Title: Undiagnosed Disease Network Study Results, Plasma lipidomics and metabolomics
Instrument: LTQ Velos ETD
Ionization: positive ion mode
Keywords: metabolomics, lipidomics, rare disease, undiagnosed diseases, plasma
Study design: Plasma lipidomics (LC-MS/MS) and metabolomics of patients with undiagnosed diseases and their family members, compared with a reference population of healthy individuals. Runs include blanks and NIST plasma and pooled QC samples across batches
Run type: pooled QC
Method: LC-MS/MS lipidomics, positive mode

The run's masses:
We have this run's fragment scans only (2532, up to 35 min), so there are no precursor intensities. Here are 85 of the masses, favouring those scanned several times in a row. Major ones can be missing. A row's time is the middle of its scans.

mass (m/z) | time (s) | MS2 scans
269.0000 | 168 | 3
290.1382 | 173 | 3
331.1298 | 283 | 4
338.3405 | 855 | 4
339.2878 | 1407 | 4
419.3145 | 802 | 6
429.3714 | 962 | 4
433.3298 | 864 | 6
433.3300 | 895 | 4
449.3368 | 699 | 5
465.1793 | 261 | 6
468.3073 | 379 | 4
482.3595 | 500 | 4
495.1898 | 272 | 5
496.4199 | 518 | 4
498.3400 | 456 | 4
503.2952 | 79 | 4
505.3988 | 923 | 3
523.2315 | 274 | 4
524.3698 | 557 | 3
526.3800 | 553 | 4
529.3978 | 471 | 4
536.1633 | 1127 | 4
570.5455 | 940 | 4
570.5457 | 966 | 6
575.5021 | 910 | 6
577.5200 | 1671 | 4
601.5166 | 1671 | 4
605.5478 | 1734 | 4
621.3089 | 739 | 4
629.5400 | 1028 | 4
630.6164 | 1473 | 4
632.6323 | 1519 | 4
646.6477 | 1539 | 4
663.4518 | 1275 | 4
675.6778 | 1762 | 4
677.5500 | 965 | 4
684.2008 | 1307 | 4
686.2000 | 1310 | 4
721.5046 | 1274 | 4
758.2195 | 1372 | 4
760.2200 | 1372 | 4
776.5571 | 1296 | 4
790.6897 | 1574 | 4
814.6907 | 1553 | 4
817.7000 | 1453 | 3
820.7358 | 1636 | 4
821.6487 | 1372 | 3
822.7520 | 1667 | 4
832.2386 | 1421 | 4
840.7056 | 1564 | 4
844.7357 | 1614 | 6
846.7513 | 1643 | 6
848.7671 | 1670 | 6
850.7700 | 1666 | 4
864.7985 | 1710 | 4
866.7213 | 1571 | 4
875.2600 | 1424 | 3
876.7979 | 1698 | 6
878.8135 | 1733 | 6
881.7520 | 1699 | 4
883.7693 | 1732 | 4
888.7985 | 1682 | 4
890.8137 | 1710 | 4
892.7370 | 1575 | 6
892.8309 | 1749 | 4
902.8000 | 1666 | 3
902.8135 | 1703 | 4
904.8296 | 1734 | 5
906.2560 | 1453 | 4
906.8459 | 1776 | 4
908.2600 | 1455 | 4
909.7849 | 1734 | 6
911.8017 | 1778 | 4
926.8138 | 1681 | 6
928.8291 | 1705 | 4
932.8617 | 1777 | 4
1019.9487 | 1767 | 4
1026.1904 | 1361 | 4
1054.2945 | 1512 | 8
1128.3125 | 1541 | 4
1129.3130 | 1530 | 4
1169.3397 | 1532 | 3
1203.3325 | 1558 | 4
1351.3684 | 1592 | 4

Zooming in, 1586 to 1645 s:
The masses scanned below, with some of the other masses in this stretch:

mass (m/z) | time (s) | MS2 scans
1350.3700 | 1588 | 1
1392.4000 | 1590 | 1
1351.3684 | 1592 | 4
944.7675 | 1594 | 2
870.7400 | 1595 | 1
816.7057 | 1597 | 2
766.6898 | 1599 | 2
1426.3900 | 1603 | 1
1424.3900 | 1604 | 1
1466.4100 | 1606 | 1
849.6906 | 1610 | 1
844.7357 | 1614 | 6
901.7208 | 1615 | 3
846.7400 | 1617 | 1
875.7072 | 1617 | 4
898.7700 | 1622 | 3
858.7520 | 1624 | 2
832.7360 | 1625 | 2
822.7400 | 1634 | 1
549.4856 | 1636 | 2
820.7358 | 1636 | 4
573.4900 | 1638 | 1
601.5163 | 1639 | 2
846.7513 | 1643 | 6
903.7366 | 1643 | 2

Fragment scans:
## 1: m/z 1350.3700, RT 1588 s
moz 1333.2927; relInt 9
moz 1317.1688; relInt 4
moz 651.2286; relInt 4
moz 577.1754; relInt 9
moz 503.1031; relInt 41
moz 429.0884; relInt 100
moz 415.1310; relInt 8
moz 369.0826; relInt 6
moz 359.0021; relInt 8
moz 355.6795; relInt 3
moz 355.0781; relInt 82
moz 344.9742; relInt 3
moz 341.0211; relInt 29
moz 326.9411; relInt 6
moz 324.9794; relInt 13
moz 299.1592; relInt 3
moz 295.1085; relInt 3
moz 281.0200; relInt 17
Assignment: Likely siloxane background ion. This scan alone may not settle the call.

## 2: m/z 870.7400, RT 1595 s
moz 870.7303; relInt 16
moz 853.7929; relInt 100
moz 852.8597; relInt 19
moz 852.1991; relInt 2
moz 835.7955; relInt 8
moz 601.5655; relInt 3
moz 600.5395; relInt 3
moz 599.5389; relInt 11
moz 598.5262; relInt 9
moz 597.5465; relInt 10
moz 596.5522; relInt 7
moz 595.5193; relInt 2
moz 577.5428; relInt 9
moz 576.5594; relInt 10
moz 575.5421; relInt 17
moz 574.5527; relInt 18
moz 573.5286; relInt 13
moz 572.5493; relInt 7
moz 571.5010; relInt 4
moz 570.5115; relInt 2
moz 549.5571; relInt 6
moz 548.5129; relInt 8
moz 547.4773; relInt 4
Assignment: Ion formula probably C55H98NO6+. The selected precursor is its M+2 isotope peak.

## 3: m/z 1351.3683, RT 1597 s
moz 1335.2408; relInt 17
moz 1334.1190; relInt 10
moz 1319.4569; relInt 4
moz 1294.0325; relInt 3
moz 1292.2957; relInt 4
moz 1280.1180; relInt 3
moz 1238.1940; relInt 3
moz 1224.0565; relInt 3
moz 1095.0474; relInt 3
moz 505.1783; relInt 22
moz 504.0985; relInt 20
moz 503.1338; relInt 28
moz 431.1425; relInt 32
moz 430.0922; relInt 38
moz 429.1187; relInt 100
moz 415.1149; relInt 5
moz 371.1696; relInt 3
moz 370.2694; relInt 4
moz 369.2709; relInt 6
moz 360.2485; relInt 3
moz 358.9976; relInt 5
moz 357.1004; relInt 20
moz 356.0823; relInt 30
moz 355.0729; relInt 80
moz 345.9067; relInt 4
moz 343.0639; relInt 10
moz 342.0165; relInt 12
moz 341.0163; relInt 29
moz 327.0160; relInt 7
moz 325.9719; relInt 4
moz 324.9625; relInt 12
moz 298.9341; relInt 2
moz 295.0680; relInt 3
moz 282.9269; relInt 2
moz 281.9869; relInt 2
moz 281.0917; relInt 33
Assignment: Likely siloxane background ion. This scan alone may not settle the call.

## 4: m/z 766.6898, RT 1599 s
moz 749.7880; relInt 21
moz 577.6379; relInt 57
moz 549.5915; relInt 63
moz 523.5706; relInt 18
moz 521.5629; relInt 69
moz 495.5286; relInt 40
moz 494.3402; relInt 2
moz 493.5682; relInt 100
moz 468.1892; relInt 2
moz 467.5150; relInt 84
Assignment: Ion formula probably C47H92NO6+. This scan alone may not settle the call.

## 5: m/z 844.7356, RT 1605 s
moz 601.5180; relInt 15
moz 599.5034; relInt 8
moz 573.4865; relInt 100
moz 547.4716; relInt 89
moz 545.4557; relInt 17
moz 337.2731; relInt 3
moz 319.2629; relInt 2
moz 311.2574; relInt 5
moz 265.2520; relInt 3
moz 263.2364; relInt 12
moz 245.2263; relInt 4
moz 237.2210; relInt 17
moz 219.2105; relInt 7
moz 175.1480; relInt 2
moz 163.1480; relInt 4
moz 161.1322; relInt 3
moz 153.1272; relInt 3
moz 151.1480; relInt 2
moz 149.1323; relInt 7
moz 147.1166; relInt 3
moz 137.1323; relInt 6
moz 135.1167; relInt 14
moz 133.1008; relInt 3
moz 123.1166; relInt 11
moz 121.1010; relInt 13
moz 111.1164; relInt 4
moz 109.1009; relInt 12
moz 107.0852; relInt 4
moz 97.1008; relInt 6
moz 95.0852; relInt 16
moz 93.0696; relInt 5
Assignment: Lipid: TG 50:4 (C53H94O6, [M+NH4]+).
Fragment ions:
  93.0696 C7H9+
  95.0852 C7H11+
  97.1008 C7H13+
  107.0852 C8H11+
  109.1009 C8H13+
  111.1164 C8H15+
  121.1010 C9H13+
  123.1166 C9H15+
  135.1167 C10H15+
  137.1323 C10H17+
  149.1323 C11H17+
  219.2105 C16H27+
  237.2210 C16H29O+
  263.2364 C18H31O+
  311.2574 C19H35O3+
  545.4557 C35H61O4+
  547.4716 C35H63O4+
  573.4865 C37H65O4+
  599.5034 C39H67O4+
  601.5180 C39H69O4+

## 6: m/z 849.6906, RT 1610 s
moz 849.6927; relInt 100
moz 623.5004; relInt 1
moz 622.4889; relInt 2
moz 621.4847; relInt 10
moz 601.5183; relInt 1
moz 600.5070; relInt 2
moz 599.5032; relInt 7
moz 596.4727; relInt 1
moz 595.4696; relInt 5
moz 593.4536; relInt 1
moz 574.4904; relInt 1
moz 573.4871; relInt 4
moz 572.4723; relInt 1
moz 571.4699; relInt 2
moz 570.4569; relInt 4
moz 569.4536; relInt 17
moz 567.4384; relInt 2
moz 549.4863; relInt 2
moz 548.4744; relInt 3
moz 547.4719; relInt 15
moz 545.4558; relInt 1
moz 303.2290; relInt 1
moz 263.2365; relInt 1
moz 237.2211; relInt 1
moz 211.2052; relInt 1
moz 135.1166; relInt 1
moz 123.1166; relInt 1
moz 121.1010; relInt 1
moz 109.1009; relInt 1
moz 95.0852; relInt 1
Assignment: Elutes with scan 5, and the two masses fit one molecule, C53H94O6, as [M+NH4]+ there and [M+Na]+ here. That would make the ion C53H94NaO6+.
Fragment ions:
  95.0852 C7H11+
  109.1009 C8H13+
  121.1010 C9H13+
  123.1166 C9H15+
  135.1166 C10H15+
  211.2052 C14H27O+
  263.2365 C18H31O+
  303.2290 C18H32NaO2+
  545.4558 C35H61O4+
  547.4719 C35H63O4+
  573.4871 C37H65O4+
  593.4536 C37H62NaO4+
  599.5032 C39H67O4+
  621.4847 C39H66NaO4+
  849.6927 C53H94NaO6+ (precursor)

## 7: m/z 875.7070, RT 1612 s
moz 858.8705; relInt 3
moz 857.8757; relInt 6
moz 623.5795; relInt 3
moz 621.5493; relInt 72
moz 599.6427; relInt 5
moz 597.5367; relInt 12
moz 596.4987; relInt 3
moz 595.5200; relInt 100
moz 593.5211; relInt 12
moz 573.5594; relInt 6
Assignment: Ion formula probably C55H96NaO6+.

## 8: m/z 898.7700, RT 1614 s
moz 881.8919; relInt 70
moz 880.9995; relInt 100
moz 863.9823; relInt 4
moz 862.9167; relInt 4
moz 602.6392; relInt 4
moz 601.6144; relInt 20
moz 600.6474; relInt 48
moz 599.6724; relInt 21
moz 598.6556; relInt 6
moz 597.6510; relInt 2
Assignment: Ion formula probably C57H102NO6+. The selected precursor is its M+2 isotope peak.

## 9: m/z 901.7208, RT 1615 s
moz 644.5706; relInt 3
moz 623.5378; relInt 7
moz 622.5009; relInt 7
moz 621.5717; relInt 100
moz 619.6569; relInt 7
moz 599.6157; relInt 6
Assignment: The ion is C57H98NaO6+. This scan alone may not settle the call.

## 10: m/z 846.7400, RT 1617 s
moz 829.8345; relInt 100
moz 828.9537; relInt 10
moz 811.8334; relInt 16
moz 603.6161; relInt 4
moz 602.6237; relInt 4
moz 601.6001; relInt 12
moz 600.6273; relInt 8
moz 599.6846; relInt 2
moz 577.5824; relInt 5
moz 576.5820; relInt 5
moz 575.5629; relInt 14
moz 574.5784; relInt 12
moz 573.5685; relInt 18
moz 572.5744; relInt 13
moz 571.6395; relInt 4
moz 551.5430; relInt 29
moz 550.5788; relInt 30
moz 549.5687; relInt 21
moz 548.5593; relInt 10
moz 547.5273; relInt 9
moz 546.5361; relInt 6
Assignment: Ion formula probably C53H98NO6+. The selected precursor is its M+2 isotope peak.

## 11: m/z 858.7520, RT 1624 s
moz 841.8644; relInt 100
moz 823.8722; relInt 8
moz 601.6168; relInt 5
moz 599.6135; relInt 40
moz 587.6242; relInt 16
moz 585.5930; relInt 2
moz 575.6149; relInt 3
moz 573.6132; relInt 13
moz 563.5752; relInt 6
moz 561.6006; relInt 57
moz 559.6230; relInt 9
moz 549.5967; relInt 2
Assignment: The ion is C54H100NO6+. This scan alone may not settle the call.

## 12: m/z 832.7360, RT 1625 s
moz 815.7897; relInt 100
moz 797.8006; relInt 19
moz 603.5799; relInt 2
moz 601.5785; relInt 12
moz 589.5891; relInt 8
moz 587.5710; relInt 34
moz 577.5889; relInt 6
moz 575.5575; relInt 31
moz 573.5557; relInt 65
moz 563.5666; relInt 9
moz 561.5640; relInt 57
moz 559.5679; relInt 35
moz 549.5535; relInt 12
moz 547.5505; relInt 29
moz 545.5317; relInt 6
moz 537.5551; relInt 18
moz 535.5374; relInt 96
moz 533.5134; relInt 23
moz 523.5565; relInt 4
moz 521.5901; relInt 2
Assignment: Ion formula probably C52H98NO6+. This scan alone may not settle the call.

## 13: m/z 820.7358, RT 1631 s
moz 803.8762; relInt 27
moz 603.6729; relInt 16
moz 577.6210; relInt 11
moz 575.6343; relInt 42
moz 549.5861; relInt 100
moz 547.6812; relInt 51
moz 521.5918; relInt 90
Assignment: Ion formula probably C51H98NO6+.

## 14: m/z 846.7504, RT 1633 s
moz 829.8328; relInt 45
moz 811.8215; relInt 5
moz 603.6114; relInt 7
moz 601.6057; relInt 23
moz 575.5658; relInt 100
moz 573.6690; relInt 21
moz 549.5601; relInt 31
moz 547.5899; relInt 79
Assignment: Ion formula probably C53H100NO6+. This scan alone may not settle the call.

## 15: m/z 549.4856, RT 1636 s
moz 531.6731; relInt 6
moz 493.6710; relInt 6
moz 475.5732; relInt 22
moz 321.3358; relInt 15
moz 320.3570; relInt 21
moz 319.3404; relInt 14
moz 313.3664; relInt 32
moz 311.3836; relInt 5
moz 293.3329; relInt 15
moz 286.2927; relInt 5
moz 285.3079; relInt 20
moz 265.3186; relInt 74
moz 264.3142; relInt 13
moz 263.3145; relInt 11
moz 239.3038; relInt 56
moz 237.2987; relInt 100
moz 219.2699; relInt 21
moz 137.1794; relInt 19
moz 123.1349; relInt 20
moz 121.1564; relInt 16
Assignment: The ion is C35H65O4+. This scan alone may not settle the call.

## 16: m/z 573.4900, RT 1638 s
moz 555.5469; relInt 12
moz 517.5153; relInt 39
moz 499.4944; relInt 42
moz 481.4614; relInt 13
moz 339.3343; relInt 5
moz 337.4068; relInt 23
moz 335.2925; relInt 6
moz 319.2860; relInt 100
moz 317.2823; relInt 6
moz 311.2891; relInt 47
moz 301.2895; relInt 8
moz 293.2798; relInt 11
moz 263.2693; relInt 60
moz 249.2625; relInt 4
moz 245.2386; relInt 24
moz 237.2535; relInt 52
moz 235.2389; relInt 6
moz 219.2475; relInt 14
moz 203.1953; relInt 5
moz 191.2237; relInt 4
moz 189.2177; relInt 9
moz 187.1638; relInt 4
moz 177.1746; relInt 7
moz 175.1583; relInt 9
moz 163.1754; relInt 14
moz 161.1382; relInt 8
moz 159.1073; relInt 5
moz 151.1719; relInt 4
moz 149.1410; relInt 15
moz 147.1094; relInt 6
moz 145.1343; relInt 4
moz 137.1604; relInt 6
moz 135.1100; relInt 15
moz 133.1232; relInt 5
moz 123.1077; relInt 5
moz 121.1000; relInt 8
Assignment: Ion formula probably C34H69O4S+. This scan alone may not settle the call.

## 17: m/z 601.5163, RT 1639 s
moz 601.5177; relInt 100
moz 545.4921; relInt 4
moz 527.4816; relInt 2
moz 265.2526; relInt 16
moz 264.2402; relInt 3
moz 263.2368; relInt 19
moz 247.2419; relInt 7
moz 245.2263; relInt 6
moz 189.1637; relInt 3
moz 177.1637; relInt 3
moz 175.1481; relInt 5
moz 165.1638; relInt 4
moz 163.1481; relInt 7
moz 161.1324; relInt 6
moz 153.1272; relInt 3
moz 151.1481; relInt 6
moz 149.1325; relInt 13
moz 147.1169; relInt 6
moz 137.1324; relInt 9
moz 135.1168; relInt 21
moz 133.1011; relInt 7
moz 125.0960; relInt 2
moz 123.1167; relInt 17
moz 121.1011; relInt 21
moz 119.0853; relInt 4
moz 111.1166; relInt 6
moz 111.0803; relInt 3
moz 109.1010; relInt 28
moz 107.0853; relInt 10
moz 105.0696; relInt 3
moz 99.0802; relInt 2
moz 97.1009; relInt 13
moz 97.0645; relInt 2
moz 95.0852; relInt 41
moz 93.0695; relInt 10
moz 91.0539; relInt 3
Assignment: Ion C39H69O4+, likely [M+H-H2O]+ of C39H70O5; structure open.
Fragment ions:
  91.0539 C7H7+
  93.0695 C7H9+
  95.0852 C7H11+
  97.0645 C6H9O+
  97.1009 C7H13+
  99.0802 C6H11O+
  105.0696 C8H9+
  107.0853 C8H11+
  109.1010 C8H13+
  111.0803 C7H11O+
  111.1166 C8H15+
  119.0853 C9H11+
  121.1011 C9H13+
  123.1167 C9H15+
  125.0960 C8H13O+
  133.1011 C10H13+
  135.1168 C10H15+
  137.1324 C10H17+
  147.1169 C11H15+
  149.1325 C11H17+
  151.1481 C11H19+
  153.1272 C10H17O+
  161.1324 C12H17+
  163.1481 C12H19+
  165.1638 C12H21+
  175.1481 C13H19+
  177.1637 C13H21+
  189.1637 C14H21+
  245.2263 C18H29+
  247.2419 C18H31+
  263.2368 C18H31O+
  265.2526 C18H33O+
  527.4816 C36H63O2+
  545.4921 C36H65O3+
  601.5177 C39H69O4+ (precursor)

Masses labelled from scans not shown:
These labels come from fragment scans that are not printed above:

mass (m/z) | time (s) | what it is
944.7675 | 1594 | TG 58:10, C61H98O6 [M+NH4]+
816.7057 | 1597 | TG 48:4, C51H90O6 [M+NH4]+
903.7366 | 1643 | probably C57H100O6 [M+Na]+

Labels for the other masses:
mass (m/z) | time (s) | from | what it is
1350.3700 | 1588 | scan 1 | probably a siloxane background ion
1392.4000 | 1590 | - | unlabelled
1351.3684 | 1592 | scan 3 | probably a siloxane background ion
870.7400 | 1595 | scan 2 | perhaps an isotope peak of C55H98NO6+
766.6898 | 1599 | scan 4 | tentatively C47H92NO6+
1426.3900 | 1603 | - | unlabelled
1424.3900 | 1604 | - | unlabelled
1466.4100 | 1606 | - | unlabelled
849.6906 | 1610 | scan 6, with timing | probably [M+Na]+ of the molecule that gives 844.7357 (TG 50:4)
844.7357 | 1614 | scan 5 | TG 50:4, C53H94O6 [M+NH4]+
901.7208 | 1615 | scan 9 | probably C57H98NaO6+
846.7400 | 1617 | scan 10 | perhaps an isotope peak of C53H98NO6+
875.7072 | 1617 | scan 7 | tentatively C55H96NaO6+
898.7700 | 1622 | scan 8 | perhaps an isotope peak of C57H102NO6+
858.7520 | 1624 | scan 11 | probably C54H100NO6+
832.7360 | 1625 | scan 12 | tentatively C52H98NO6+
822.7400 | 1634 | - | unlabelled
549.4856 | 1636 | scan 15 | probably C35H65O4+
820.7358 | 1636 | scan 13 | tentatively C51H98NO6+
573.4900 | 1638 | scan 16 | tentatively C34H69O4S+
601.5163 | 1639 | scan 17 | probably C39H70O5 [M+H-H2O]+
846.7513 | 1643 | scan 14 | tentatively C53H100NO6+

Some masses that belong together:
- At 1614 s, 2 masses probably come from one molecule, TG 50:4 (C53H94O6): 844.7357 [M+NH4]+ and 849.6906 [M+Na]+.